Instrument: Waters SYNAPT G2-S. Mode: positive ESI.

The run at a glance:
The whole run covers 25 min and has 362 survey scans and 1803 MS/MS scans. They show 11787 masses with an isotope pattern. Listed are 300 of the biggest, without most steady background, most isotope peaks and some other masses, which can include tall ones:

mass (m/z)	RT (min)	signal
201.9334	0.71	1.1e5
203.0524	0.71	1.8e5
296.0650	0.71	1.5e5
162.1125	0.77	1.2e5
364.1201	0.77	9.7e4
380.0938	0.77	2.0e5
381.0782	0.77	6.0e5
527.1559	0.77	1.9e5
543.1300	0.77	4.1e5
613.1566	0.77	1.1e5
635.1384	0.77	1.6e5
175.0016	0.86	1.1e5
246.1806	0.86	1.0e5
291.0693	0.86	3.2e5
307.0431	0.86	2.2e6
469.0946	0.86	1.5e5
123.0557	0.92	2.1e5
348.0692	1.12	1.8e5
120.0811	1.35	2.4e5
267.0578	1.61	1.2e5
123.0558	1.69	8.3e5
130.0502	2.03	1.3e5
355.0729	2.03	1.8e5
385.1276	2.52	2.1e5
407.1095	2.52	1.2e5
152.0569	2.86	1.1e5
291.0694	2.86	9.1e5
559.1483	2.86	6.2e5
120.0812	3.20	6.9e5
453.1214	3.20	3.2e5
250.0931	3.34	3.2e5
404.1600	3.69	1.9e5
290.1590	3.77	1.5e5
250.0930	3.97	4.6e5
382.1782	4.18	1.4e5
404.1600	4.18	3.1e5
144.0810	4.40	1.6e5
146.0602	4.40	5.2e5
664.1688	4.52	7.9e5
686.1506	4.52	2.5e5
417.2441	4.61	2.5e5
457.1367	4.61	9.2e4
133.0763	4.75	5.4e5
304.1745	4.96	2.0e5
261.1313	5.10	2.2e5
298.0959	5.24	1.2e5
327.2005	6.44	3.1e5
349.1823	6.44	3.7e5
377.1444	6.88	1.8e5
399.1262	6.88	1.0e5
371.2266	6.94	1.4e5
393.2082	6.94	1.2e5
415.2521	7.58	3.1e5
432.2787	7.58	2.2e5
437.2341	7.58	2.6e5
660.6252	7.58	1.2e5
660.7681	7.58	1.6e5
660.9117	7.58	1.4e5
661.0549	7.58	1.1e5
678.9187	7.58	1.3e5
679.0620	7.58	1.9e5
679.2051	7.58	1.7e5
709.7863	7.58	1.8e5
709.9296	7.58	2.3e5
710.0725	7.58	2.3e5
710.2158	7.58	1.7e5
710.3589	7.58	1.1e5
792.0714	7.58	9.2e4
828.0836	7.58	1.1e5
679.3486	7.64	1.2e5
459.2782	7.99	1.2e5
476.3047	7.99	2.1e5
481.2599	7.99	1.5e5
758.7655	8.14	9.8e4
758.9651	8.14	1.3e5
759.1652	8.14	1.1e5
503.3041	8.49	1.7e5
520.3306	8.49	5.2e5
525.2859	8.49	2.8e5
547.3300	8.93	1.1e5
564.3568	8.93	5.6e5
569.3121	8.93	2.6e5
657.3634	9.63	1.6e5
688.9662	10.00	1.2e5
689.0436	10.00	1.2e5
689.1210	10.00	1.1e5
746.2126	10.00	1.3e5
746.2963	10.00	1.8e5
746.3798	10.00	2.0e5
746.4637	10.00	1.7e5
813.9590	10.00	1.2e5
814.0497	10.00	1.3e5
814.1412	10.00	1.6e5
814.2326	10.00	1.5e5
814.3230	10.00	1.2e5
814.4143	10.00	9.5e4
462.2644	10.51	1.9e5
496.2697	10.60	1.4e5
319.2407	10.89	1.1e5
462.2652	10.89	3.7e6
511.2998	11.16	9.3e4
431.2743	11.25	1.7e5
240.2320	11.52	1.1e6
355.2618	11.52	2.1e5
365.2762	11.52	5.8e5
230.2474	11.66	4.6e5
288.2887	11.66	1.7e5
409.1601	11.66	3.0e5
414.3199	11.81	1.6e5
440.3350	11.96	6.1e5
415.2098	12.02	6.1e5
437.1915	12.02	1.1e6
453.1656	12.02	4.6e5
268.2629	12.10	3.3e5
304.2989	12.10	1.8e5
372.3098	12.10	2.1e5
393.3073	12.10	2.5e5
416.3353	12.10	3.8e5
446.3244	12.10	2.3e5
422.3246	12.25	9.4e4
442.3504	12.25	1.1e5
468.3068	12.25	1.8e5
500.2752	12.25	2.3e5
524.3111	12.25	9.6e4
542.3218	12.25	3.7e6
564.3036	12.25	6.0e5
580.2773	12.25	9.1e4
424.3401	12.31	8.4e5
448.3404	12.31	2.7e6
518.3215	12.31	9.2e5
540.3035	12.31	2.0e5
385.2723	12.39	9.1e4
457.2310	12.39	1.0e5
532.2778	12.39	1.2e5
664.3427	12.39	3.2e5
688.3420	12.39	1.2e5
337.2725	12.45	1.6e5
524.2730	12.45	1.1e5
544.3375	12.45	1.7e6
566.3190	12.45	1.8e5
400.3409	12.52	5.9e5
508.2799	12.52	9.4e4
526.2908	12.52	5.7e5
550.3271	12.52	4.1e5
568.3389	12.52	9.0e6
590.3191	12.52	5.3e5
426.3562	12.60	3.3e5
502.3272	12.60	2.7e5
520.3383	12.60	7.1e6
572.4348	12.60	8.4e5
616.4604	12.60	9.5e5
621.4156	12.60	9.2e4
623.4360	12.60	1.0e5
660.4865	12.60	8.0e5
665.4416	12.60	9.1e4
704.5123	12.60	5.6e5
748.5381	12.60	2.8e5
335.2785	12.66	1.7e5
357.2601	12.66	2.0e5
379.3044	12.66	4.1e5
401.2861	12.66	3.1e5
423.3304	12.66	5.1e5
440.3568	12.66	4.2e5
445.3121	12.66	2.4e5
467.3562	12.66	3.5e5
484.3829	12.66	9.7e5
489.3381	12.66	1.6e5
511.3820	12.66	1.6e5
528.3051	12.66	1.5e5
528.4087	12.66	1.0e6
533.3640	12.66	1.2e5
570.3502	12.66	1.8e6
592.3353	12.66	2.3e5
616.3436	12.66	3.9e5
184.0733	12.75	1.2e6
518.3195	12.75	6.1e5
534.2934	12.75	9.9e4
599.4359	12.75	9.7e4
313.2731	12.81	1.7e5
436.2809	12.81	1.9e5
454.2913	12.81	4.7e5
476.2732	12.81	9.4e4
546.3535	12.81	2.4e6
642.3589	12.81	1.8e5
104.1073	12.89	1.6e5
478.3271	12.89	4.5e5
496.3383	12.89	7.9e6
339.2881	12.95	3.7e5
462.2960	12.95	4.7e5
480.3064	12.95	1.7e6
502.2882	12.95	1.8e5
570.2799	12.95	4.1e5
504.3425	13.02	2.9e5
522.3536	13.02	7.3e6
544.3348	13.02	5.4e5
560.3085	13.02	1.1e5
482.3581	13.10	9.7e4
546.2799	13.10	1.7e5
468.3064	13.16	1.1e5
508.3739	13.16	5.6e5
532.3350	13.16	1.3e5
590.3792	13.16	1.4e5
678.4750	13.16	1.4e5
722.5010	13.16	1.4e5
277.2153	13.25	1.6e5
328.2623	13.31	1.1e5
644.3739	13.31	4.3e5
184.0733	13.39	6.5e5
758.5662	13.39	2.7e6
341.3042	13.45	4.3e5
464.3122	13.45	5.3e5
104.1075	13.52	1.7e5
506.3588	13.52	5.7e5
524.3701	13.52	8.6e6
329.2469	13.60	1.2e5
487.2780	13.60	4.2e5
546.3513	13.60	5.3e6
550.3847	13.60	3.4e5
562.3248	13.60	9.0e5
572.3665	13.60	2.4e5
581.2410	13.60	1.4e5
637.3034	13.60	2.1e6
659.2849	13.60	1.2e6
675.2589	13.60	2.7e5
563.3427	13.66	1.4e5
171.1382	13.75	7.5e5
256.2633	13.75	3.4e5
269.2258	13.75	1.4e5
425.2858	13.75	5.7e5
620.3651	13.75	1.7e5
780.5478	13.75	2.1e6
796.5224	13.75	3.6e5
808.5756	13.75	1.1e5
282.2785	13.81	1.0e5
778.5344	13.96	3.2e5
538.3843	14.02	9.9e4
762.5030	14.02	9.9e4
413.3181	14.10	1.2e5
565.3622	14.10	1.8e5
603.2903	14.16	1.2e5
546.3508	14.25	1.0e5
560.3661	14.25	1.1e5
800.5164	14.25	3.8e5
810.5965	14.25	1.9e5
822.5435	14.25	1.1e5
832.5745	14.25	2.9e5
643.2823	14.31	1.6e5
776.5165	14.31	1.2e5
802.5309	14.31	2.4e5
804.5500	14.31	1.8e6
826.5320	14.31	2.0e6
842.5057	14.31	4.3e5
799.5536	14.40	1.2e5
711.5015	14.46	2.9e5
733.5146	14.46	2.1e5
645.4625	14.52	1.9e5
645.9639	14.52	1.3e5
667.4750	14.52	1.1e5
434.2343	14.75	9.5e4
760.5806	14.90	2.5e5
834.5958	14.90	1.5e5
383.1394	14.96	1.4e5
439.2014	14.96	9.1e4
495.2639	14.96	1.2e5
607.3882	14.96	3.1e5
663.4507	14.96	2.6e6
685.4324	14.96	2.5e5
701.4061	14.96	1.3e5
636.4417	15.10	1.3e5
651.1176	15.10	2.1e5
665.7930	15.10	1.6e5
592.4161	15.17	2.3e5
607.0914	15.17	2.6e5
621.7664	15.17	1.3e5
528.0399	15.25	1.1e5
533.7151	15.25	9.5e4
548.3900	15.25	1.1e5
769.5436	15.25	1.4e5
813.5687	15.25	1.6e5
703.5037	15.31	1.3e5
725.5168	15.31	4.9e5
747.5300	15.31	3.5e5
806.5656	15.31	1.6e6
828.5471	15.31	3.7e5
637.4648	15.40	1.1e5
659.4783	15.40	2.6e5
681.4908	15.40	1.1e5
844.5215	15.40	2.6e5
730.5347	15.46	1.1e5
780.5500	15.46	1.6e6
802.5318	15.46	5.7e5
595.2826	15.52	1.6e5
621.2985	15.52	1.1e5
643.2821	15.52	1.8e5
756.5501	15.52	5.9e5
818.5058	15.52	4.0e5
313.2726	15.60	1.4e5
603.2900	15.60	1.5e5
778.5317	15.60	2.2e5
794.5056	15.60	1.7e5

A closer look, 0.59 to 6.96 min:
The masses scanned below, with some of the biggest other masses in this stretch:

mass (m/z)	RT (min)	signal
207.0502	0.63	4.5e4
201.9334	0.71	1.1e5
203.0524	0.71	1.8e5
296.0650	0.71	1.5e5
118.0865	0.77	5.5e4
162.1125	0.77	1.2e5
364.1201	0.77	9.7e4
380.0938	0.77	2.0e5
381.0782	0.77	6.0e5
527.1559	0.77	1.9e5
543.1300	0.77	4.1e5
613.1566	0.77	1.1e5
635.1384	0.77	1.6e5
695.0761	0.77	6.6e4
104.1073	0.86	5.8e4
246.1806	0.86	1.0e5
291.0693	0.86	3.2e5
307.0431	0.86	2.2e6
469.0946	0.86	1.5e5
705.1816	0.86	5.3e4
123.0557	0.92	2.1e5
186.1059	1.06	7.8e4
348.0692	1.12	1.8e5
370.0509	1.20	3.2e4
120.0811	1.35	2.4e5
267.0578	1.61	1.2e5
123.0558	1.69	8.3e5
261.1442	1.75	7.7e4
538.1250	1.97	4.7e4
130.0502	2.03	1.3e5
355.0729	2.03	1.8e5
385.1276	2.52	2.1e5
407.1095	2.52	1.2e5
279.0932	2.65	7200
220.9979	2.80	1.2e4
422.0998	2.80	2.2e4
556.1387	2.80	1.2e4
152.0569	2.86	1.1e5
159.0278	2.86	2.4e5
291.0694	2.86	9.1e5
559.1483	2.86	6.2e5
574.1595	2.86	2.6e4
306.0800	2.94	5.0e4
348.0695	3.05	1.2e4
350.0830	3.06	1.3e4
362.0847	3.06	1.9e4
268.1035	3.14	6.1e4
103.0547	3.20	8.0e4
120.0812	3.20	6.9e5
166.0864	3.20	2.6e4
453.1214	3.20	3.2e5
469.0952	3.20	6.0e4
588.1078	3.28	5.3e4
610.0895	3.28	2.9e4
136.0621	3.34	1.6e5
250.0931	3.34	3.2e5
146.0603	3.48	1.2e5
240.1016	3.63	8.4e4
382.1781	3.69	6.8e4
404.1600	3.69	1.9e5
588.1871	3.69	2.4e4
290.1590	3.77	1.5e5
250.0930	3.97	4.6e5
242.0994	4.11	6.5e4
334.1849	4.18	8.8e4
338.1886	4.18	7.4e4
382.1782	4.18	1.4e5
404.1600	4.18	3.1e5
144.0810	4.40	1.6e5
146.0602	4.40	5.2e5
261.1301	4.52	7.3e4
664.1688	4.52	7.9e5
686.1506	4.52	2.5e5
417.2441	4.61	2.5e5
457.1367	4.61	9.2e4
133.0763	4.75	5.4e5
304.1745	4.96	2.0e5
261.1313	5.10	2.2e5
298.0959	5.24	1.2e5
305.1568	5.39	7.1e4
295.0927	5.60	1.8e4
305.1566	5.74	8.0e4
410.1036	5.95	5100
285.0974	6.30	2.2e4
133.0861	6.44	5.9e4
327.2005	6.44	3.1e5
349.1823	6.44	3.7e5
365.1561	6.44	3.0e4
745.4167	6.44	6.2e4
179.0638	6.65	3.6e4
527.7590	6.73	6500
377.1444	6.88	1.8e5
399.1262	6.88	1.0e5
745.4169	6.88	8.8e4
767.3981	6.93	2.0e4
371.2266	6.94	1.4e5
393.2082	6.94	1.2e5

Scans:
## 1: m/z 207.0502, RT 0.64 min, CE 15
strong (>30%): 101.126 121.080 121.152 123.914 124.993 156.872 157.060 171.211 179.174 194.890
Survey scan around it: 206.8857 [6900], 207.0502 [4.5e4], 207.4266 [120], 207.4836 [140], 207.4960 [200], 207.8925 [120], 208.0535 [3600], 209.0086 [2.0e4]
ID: No confident match or formula.

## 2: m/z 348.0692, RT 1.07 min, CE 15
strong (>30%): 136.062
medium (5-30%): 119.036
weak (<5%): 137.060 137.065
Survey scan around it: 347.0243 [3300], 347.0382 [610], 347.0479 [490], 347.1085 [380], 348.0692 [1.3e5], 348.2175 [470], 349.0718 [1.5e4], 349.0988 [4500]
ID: [M+H]+ of C10H14N5O7P; probably adenosine 5'-monophosphate, Nc1ncnc2c1ncn2C1OC(COP(=O)(O)O)C(O)C1O or a near isomer.
Annotated peaks:
119.036 = C5H3N4+
Candidates for C10H14N5O7P [M+H]+, with the chance of each:
adenosine 5'-monophosphate, Nc1ncnc2c1ncn2C1OC(COP(=O)(O)O)C(O)C1O 29%
3'-AMP, Nc1ncnc2c1ncn2C1OC(CO)C(OP(=O)(O)O)C1O 5%
2'-Adenylic acid, Nc1ncnc2c1ncn2C1OC(CO)C(O)C1OP(=O)(O)O 4%
not listed 62%

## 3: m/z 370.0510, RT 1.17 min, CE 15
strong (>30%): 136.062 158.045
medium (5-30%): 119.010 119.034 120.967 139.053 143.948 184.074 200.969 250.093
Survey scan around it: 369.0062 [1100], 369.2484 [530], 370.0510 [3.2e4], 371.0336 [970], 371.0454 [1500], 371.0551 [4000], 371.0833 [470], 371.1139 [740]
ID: Appears at about the same time as scan 2, and together they fit one molecule, C10H14N5O7P, as [M+H]+ there and [M+Na]+ here. [M+Na]+ of C10H14N5O7P: adenosine 5'-monophosphate, Nc1ncnc2c1ncn2C1OC(COP(=O)(O)O)C(O)C1O, or an isomer much like it.
Annotated peaks:
250.093 = C8H13N5NaO3+
Candidates for C10H14N5O7P [M+Na]+, with the chance of each:
adenosine 5'-monophosphate, Nc1ncnc2c1ncn2C1OC(COP(=O)(O)O)C(O)C1O 48%
3'-AMP, Nc1ncnc2c1ncn2C1OC(CO)C(OP(=O)(O)O)C1O 7%
N=c1ncn(C2OC(COP(=O)(O)O)C(O)C2O)c2nc[nH]c12 3%
Alpha-adenosine monophosphate, Nc1ncnc2ncn(C3OC(COP(=O)(O)O)C(O)C3O)c12 3%
not listed 39%

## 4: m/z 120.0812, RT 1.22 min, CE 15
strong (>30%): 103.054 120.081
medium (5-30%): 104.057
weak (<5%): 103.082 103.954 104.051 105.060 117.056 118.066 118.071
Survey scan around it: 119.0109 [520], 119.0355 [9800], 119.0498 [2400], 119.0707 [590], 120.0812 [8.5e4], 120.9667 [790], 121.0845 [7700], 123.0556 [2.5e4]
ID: Composition C8H10N+; not identified further.
Annotated peaks:
120.081 = precursor
103.054 = C8H7+ (loss of NH3)

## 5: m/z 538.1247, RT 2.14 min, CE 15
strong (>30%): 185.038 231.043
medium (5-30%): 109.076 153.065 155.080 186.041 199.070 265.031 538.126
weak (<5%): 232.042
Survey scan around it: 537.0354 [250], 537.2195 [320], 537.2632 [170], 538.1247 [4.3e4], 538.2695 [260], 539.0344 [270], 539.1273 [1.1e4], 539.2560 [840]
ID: Composition C18H28N5O10S2+; not identified further.
Annotated peaks:
538.126 = precursor
199.070 = C4H15N4OS2+
153.065 = C7H9N2O2+
109.076 = C6H9N2+

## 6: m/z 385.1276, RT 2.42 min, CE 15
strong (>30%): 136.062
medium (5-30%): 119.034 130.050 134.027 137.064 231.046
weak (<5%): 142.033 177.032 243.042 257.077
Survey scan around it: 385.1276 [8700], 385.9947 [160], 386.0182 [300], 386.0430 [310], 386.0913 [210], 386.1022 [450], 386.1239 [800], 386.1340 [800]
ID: [M+H]+ of C14H20N6O5S: S-adenosylhomocysteine, Nc1ncnc2c1ncn2C1OC(CSCCC(N)C(=O)O)C(O)C1O, or an isomer much like it. Likely class: 5'-deoxyribonucleosides.
Annotated peaks:
257.077 = C11H9N6O2+
142.033 = C6H8NOS+
134.027 = C4H8NO2S+
130.050 = C5H8NO3+
Candidates for C14H20N6O5S [M+H]+, with the chance of each:
S-adenosylhomocysteine, Nc1ncnc2c1ncn2C1OC(CSCCC(N)C(=O)O)C(O)C1O 32%
not listed 68%

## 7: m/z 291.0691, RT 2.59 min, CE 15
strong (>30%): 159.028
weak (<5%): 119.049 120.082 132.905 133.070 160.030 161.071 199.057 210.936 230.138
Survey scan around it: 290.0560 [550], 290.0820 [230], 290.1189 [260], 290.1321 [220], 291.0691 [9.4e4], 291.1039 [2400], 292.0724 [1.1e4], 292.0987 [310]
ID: [M+Na]+ of C10H12N4O5: Inosine, O=c1nc[nH]c2c1ncn2C1OC(CO)C(O)C1O, or an isomer much like it.
Annotated peaks:
159.028 = C5H4N4NaO+
Candidates for C10H12N4O5 [M+Na]+, with the chance of each:
Inosine, O=c1nc[nH]c2c1ncn2C1OC(CO)C(O)C1O 45%
not listed 55%

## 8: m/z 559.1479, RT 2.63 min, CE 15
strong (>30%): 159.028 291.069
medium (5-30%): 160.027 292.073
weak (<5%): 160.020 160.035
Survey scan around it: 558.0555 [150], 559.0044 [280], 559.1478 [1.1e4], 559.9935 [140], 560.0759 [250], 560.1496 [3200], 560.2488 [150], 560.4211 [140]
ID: Elutes with scan 7, and the two masses fit one molecule, C10H12N4O5, as [M+Na]+ there and [2M+Na]+ here. The ion is then C20H24N8NaO10+.

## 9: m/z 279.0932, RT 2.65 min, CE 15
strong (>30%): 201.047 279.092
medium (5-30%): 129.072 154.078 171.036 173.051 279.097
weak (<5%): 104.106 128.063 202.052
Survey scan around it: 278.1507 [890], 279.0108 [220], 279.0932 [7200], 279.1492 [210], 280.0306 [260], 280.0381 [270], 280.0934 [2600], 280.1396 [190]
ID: Tentatively Triphenylphosphine oxide, O=P(c1ccccc1)(c1ccccc1)c1ccccc1 (C18H15OP, [M+H]+). Likely class: Benzene and substituted derivatives.
Annotated peaks:
279.097 = precursor
279.092 = precursor
201.047 = C12H10OP+ (loss of C6H6)
Candidates for C18H15OP [M+H]+, with the chance of each:
Triphenylphosphine oxide, O=P(c1ccccc1)(c1ccccc1)c1ccccc1 68%
not listed 32%

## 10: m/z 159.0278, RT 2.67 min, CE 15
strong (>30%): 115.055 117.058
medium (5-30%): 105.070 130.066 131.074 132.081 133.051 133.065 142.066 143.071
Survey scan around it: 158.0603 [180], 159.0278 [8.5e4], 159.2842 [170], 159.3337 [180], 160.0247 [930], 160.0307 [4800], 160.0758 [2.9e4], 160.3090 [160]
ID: Appears at about the same time as scan 7, whose fragments include this mass, so it may be a piece formed before the scan. From this scan alone: Tentative composition C6H7O5+. A better scan would help confirm this. Some main peaks are unassigned, so the spectrum may be mixed.

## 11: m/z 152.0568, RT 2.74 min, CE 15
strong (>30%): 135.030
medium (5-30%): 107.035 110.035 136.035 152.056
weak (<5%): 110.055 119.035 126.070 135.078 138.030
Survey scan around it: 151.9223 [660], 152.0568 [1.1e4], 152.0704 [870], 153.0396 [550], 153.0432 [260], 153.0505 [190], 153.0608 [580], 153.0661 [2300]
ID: Composition C5H6N5O+; not identified further.
Annotated peaks:
152.056 = precursor
135.030 = C5H3N4O+ (loss of NH3)
110.035 = C4H4N3O+ (loss of CH2N2)
107.035 = C4H3N4+ (loss of CH3NO)

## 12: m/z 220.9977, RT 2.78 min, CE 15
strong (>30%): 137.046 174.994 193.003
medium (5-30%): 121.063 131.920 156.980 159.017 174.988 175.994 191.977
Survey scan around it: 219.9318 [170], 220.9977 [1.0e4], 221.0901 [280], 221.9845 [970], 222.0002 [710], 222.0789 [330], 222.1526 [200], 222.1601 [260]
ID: Losses from the precursor: CO to 193.003, CH2O2 to 174.994.

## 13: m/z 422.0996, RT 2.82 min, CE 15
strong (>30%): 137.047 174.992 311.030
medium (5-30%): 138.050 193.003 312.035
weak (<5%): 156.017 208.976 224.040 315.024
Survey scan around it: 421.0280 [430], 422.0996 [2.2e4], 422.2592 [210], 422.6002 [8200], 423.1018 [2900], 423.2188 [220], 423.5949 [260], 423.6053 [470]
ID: Candidate ion formulas, none certain: C18H20N3O7S+, score 0.31.

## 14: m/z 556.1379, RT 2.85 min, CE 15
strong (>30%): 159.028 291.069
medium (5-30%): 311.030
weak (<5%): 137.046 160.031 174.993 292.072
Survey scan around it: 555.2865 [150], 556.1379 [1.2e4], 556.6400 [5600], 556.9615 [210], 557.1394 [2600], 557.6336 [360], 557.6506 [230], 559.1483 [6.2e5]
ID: Candidate ion formulas, none certain: C22H26N3O14+, score 0.13.

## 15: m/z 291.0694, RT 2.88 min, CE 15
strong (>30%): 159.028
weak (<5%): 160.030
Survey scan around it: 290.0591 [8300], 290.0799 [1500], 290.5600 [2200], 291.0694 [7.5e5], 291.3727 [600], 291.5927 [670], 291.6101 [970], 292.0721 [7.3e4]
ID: Tentatively Inosine, O=c1nc[nH]c2c1ncn2C1OC(CO)C(O)C1O (C10H12N4O5, [M+Na]+).
Annotated peaks:
159.028 = C5H4N4NaO+
Candidates for C10H12N4O5 [M+Na]+, with the chance of each:
Inosine, O=c1nc[nH]c2c1ncn2C1OC(CO)C(O)C1O 65%
not listed 35%

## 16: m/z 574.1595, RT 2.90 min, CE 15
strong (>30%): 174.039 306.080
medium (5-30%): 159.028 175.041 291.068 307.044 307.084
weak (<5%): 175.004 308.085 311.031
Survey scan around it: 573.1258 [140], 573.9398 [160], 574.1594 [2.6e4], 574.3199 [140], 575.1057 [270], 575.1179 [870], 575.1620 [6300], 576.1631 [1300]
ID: Candidate ion formulas, none certain: C20H32NO18+, score 0.14.

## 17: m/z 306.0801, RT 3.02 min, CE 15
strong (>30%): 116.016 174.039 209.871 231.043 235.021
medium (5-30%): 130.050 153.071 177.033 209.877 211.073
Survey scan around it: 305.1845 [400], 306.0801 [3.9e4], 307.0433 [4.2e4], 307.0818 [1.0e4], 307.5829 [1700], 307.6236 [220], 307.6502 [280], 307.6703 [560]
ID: Losses from the precursor: C5H8O4 to 174.039, C6H8O6 to 130.050.

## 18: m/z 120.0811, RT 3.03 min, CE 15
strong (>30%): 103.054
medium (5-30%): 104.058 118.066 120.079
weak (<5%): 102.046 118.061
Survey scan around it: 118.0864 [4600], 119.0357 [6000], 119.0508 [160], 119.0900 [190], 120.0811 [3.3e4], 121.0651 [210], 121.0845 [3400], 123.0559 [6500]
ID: Composition C8H10N+; not identified further.
Annotated peaks:
103.054 = C8H7+ (loss of NH3)

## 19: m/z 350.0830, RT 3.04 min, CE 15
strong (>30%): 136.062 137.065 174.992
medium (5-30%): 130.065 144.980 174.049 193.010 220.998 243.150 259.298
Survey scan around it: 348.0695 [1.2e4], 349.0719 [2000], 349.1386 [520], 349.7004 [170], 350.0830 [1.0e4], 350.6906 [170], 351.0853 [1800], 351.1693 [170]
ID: Low-mass fragments fit 130.065 C9H8N+. Commonly read as 130.065 (indole methylene), though other structures fit.

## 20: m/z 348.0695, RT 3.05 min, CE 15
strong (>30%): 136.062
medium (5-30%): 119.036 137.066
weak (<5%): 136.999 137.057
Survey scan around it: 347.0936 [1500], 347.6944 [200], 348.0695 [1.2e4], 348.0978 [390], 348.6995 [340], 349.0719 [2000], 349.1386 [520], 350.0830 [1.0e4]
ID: [M+H]+ of C10H14N5O7P; probably adenosine 5'-monophosphate, Nc1ncnc2c1ncn2C1OC(COP(=O)(O)O)C(O)C1O or a near isomer.
Candidates for C10H14N5O7P [M+H]+, with the chance of each:
adenosine 5'-monophosphate, Nc1ncnc2c1ncn2C1OC(COP(=O)(O)O)C(O)C1O 29%
3'-AMP, Nc1ncnc2c1ncn2C1OC(CO)C(OP(=O)(O)O)C1O 5%
2'-Adenylic acid, Nc1ncnc2c1ncn2C1OC(CO)C(O)C1OP(=O)(O)O 4%
not listed 62%

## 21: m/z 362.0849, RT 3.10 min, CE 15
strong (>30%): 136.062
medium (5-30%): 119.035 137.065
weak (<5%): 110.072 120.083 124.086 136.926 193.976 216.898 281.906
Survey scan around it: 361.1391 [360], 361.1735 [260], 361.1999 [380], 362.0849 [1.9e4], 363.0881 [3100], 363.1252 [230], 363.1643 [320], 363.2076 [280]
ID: C11H17N5O7P+; most likely C11H16N5O7P as [M+H]+. No structure assigned.
Candidates for C11H16N5O7P [M+H]+, with the chance of each:
COP(=O)(O)OCC1OC(n2cnc3c(N)ncnc32)C(O)C1O 7%
2'-O-methyladenosine 5'-monophosphate, COC1C(O)C(COP(=O)(O)O)OC1n1cnc2c(N)ncnc21 6%
Nc1ncnc2c1ncn2C1OC(C(O)CP(=O)(O)O)C(O)C1O 3%
not listed 84%

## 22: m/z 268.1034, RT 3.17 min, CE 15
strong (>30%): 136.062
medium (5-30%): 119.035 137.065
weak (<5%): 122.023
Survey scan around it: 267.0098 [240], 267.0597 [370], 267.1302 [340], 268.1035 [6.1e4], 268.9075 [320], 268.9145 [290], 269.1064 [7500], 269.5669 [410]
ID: [M+H]+ of C10H13N5O4; a weak lead is Adenosine, Nc1ncnc2c1ncn2C1OC(CO)C(O)C1O or something close to it.
Annotated peaks:
136.062 = C5H6N5+
Candidates for C10H13N5O4 [M+H]+, with the chance of each:
Adenosine, Nc1ncnc2c1ncn2C1OC(CO)C(O)C1O 39%
not listed 61%

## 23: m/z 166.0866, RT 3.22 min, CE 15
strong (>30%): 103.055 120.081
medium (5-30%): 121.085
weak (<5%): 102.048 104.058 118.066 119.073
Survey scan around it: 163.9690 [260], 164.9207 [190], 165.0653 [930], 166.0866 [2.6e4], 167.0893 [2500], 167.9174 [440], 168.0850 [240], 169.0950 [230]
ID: [M+H]+ of C9H11NO2; probably Phenylalanine, NC(Cc1ccccc1)C(=O)O or a near isomer.
Annotated peaks:
120.081 = C8H10N+ (loss of CH2O2)
103.055 = C8H7+ (loss of CH5NO2)
Candidates for C9H11NO2 [M+H]+, with the chance of each:
Phenylalanine, NC(Cc1ccccc1)C(=O)O 46%
not listed 54%

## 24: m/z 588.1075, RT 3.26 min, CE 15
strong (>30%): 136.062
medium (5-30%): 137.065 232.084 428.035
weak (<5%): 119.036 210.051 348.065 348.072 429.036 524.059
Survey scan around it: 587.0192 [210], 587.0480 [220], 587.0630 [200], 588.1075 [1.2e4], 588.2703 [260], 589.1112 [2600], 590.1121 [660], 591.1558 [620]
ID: [M+H]+ of C17H27N5O14P2; a weak lead is CCOC1OC(COP(=O)(O)OP(=O)(O)OCC2OC(n3cnc4c(N)ncnc43)C(O)C2O)C(O)C1O or something close to it.
Annotated peaks:
136.062 = C5H6N5+

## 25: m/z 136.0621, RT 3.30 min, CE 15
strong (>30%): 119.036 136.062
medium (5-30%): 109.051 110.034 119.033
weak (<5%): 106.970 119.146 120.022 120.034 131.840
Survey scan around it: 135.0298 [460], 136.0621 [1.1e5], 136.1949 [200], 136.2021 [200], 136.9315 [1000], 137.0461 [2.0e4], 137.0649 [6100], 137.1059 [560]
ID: Composition C5H6N5+; not identified further. A better scan would help confirm this.
Annotated peaks:
136.062 = precursor
119.036 = C5H3N4+ (loss of NH3)
109.051 = C4H5N4+ (loss of HCN)

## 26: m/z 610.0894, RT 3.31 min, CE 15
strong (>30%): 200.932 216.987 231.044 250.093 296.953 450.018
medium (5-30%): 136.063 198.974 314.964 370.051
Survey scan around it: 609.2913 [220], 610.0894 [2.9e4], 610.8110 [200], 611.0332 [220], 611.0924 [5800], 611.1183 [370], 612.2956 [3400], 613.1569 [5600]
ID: Appears at about the same time as scan 24, and together they fit one molecule, C17H27N5O14P2, as [M+H]+ there and [M+Na]+ here. [M+Na]+ of C17H27N5O14P2; a weak lead is CCOC1OC(COP(=O)(O)OP(=O)(O)OCC2OC(n3cnc4c(N)ncnc43)C(O)C2O)C(O)C1O or something close to it. Likely class: Purine nucleotides.

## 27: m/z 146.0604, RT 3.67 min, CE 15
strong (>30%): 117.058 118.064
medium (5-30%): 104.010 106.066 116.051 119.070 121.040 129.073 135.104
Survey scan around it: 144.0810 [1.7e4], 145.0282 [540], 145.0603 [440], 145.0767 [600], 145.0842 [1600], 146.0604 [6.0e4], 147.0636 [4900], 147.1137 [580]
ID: Composition C9H8NO+; not identified further.
Annotated peaks:
118.064 = C8H8N+ (loss of CO)

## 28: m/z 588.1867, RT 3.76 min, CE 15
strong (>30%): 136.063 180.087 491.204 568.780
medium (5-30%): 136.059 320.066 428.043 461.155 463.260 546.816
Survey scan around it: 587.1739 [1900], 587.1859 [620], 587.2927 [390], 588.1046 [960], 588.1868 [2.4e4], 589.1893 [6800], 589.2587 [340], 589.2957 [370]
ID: C22H34N7O8S2+; most likely C22H33N7O8S2 as [M+H]+. No structure assigned. A better scan would help confirm this.
Annotated peaks:
461.155 = C18H29N4O6S2+
428.043 = C13H14N7O6S2+
136.063 = C5H6N5+
Candidates for C22H33N7O8S2 [M+H]+, with the chance of each:
CC(=C(CCO)SSCC(NC(=O)CCC(N)C(=O)O)C(=O)NCC(=O)O)N(C=O)Cc1cnc(C)nc1N (in silico) 11%
not listed 89%

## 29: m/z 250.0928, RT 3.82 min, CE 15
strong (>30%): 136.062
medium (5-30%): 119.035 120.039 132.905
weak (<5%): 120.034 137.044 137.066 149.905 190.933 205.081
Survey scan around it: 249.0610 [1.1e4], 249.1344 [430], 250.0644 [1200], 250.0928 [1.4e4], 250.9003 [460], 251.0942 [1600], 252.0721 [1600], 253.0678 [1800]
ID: Composition C10H12N5O3+; not identified further. Another ion of the same compound would help confirm this.
Annotated peaks:
136.062 = C5H6N5+
119.035 = C5H3N4+

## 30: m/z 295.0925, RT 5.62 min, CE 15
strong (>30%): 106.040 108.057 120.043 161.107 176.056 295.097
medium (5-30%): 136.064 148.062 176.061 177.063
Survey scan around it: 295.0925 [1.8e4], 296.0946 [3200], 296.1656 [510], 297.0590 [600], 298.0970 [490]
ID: Best structure, with high confidence: Pteroic acid, Nc1nc(O)c2nc(CNc3ccc(C(=O)O)cc3)cnc2n1 (C14H12N6O3, [M+H-H2O]+).
Annotated peaks:
295.097 = precursor
176.056 = C7H6N5O+ from *Cc1cnc2nc(N)nc(O)c2n1
148.062 = C6H6N5+
106.040 = C5H4N3+
Candidates for C14H12N6O3 [M+H-H2O]+, with the chance of each:
Pteroic acid, Nc1nc(O)c2nc(CNc3ccc(C(=O)O)cc3)cnc2n1 100%
not listed 0%

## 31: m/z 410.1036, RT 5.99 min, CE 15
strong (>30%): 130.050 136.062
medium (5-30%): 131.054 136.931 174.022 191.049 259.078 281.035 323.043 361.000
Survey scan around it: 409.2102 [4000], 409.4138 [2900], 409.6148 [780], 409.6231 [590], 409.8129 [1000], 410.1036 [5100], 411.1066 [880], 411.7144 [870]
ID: C14H24N3O7S2+; most likely C14H23N3O7S2 as [M+H]+. No structure assigned. Another ion of the same compound would help confirm this. The spectrum may be mixed.
Annotated peaks:
259.078 = C7H19N2O4S2+
174.022 = C6H8NO3S+
136.062 = C4H10NO4+
130.050 = C5H8NO3+

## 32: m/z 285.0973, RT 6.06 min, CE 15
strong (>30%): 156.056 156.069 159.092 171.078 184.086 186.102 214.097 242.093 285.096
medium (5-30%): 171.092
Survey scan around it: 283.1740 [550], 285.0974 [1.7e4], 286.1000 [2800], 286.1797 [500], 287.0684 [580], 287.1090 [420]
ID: C14H13N4O3+ fits the precursor's mass; [M+H]+ of C14H12N4O3. Structure not assigned.
Annotated peaks:
285.096 = precursor
242.093 = C13H12N3O2+ (loss of HNCO)
214.097 = C12H12N3O+ (loss of C2HNO2)
186.102 = C11H12N3+ (loss of C3HNO3)
184.086 = C11H10N3+
171.092 = C11H11N2+
159.092 = C10H11N2+
156.056 = C9H6N3+

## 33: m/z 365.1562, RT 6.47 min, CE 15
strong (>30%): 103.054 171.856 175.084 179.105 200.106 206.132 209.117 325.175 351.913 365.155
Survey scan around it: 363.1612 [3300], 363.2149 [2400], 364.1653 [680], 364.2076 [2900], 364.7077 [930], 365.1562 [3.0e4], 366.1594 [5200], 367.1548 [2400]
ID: Tentative composition C14H30KO8+. Another ion of the same compound would help confirm this. Some main peaks are unassigned, so the spectrum may be mixed.

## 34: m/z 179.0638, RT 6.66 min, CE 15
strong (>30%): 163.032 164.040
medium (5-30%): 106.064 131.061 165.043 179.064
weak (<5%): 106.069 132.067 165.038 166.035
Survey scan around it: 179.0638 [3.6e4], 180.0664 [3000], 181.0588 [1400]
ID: Tentative composition C9H11N2S+.
Annotated peaks:
179.064 = precursor
163.032 = C8H7N2S+ (loss of CH4)
131.061 = C8H7N2+ (loss of CH4S)
106.064 = C7H8N+ (loss of C2H3NS)

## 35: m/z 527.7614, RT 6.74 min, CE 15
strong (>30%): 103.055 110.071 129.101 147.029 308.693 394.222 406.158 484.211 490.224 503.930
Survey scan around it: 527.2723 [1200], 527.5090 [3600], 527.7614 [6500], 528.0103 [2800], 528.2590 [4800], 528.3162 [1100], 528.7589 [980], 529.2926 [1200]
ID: Low-mass fragments fit 103.055 C8H7+. The spectrum may be mixed.

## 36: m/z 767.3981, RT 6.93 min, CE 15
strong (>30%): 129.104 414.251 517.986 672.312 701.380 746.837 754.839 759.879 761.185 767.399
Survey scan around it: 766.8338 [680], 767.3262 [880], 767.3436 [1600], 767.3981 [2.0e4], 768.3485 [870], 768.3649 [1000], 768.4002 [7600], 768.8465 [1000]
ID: Tentative composition C31H56N10NaO11+. Another ion of the same compound would help confirm this. Some main peaks are unassigned, so the spectrum may be mixed.

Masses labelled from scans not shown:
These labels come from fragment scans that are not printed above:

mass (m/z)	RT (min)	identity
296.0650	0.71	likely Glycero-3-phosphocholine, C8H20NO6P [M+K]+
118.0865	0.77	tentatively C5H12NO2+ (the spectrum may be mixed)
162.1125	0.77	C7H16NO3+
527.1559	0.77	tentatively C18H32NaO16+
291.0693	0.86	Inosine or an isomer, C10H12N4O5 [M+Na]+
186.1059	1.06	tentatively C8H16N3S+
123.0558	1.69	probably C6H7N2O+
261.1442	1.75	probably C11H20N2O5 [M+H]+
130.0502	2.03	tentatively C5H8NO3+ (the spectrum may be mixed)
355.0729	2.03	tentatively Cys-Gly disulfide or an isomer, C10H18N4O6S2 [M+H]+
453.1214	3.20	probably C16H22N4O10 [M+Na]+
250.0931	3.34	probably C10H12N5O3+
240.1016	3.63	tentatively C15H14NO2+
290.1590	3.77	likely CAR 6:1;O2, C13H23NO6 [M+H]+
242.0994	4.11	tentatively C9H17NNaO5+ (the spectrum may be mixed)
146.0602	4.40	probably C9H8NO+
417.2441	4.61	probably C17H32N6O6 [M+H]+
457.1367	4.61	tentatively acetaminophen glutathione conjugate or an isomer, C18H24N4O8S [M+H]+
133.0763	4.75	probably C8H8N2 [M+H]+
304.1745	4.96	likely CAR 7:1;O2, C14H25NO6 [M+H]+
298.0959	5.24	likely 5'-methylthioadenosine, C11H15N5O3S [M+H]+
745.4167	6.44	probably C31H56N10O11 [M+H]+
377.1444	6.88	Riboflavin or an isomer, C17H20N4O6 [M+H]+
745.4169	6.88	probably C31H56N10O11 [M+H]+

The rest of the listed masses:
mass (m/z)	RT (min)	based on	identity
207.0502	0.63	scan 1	unknown
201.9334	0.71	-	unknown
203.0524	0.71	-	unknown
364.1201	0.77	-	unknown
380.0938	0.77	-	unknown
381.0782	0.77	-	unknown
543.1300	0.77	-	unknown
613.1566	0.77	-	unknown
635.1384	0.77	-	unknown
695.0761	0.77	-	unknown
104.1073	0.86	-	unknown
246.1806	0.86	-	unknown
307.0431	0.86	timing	probably [M+K]+ of the molecule that gives 291.0693 (Inosine or an isomer)
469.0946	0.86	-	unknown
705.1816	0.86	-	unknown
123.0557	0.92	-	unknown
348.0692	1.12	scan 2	likely adenosine 5'-monophosphate or an isomer, C10H14N5O7P [M+H]+
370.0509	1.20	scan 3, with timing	probably [M+Na]+ of the molecule that gives 348.0692 (likely adenosine 5'-monophosphate or an isomer)
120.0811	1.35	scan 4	C8H10N+
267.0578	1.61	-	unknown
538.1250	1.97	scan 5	C18H28N5O10S2+
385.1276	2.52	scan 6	S-adenosylhomocysteine or an isomer, C14H20N6O5S [M+H]+
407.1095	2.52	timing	probably [M+Na]+ of the molecule that gives 385.1276 (S-adenosylhomocysteine or an isomer)
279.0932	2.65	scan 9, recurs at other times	tentatively Triphenylphosphine oxide, C18H15OP [M+H]+, usually a lab contaminant (perhaps background, or a peak's tail)
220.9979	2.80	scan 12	unknown
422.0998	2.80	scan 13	unknown
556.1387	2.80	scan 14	unknown
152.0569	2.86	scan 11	C5H6N5O+
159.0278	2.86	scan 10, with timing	C6H7O5+, probably an in-source fragment of the molecule that gives 291.0694 (Inosine or an isomer)
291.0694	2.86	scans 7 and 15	Inosine or an isomer, C10H12N4O5 [M+Na]+
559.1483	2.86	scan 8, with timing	probably [2M+Na]+ of the molecule that gives 291.0694 (Inosine or an isomer)
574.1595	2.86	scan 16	unknown
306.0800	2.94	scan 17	unknown
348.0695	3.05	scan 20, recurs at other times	likely adenosine 5'-monophosphate or an isomer, C10H14N5O7P [M+H]+ (perhaps background, or a peak's tail)
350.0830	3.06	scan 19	unknown
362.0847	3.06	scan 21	probably C11H16N5O7P [M+H]+
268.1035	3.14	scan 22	tentatively Adenosine or an isomer, C10H13N5O4 [M+H]+
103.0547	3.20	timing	probably an in-source fragment of the molecule that gives 120.0812 (C8H10N+)
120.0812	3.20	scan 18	C8H10N+
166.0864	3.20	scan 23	likely Phenylalanine or an isomer, C9H11NO2 [M+H]+
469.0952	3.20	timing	probably [M+K]+ of the molecule that gives 453.1214 (C16H22N4O10)
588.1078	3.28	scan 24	tentatively CCOC1OC(COP(=O)(O)OP(=O)(O)OCC2OC(n3cnc4c(N)ncnc43)C(O)C2O)C(O)C1O or an isomer, C17H27N5O14P2 [M+H]+
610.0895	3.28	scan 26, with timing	probably [M+Na]+ of the molecule that gives 588.1078 (C17H27N5O14P2)
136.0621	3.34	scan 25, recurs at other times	probably C5H6N5+ (perhaps background, or a peak's tail)
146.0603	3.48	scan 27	C9H8NO+
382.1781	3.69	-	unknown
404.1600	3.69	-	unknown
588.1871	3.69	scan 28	probably C22H33N7O8S2 [M+H]+
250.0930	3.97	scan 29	probably C10H12N5O3+
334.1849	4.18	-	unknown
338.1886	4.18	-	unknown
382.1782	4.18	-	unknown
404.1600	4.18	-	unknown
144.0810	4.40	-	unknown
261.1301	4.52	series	likely a PEG-type polymer or detergent, in a series 44.026 Da apart in neutral mass
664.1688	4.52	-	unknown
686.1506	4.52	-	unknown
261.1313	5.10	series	likely a PEG-type polymer or detergent, in a series 44.026 Da apart in neutral mass
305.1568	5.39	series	likely a PEG-type polymer or detergent, in a series 44.026 Da apart in neutral mass
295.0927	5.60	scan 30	Pteroic acid, C14H12N6O3 [M+H-H2O]+
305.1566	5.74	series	likely a PEG-type polymer or detergent, in a series 44.026 Da apart in neutral mass
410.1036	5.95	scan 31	probably C14H23N3O7S2 [M+H]+ (the spectrum may be mixed)
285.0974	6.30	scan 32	probably C14H12N4O3 [M+H]+
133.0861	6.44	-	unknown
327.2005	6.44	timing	probably [M+H]+ of the molecule that gives 365.1561 (tentatively C14H30O8)
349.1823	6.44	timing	probably [M+Na]+ of the molecule that gives 365.1561 (tentatively C14H30O8)
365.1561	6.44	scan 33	tentatively C14H30KO8+ (the spectrum may be mixed), which with 327.2005 and 349.1823 fits [M+K]+ of C14H30O8
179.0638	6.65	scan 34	tentatively C9H11N2S+
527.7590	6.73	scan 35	unknown
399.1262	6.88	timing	probably [M+Na]+ of the molecule that gives 377.1444 (Riboflavin or an isomer)
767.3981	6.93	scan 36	tentatively C31H56N10NaO11+ (the spectrum may be mixed)
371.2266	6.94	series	likely a PEG-type polymer or detergent, in a series 44.026 Da apart in neutral mass
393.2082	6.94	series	likely a PEG-type polymer or detergent, in a series 44.026 Da apart in neutral mass

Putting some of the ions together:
- At 0.86 min, 2 masses probably come from one molecule, Inosine or an isomer (C10H12N4O5): 291.0693 [M+Na]+ and 307.0431 [M+K]+.
- At 1.12 min, 2 masses probably come from one molecule, likely adenosine 5'-monophosphate or an isomer (C10H14N5O7P): 348.0692 [M+H]+ and 370.0509 [M+Na]+.
- At 2.52 min, 2 masses probably come from one molecule, S-adenosylhomocysteine or an isomer (C14H20N6O5S): 385.1276 [M+H]+ and 407.1095 [M+Na]+.
- At 2.86 min, 3 masses probably come from one molecule, Inosine or an isomer (C10H12N4O5): 291.0694 [M+Na]+, 559.1483 [2M+Na]+ and 159.0278 fragment.
- At 3.20 min, 2 masses probably come from one molecule, C16H22N4O10: 453.1214 [M+Na]+ and 469.0952 [M+K]+.
- At 3.28 min, 2 masses probably come from one molecule, tentatively CCOC1OC(COP(=O)(O)OP(=O)(O)OCC2OC(n3cnc4c(N)ncnc43)C(O)C2O)C(O)C1O or an isomer (C17H27N5O14P2): 588.1078 [M+H]+ and 610.0895 [M+Na]+.
- At 6.44 min, 3 masses probably come from one molecule, C14H30O8: 365.1561 [M+K]+, 327.2005 [M+H]+ and 349.1823 [M+Na]+.
- At 6.88 min, 2 masses probably come from one molecule, Riboflavin or an isomer (C17H20N4O6): 377.1444 [M+H]+ and 399.1262 [M+Na]+.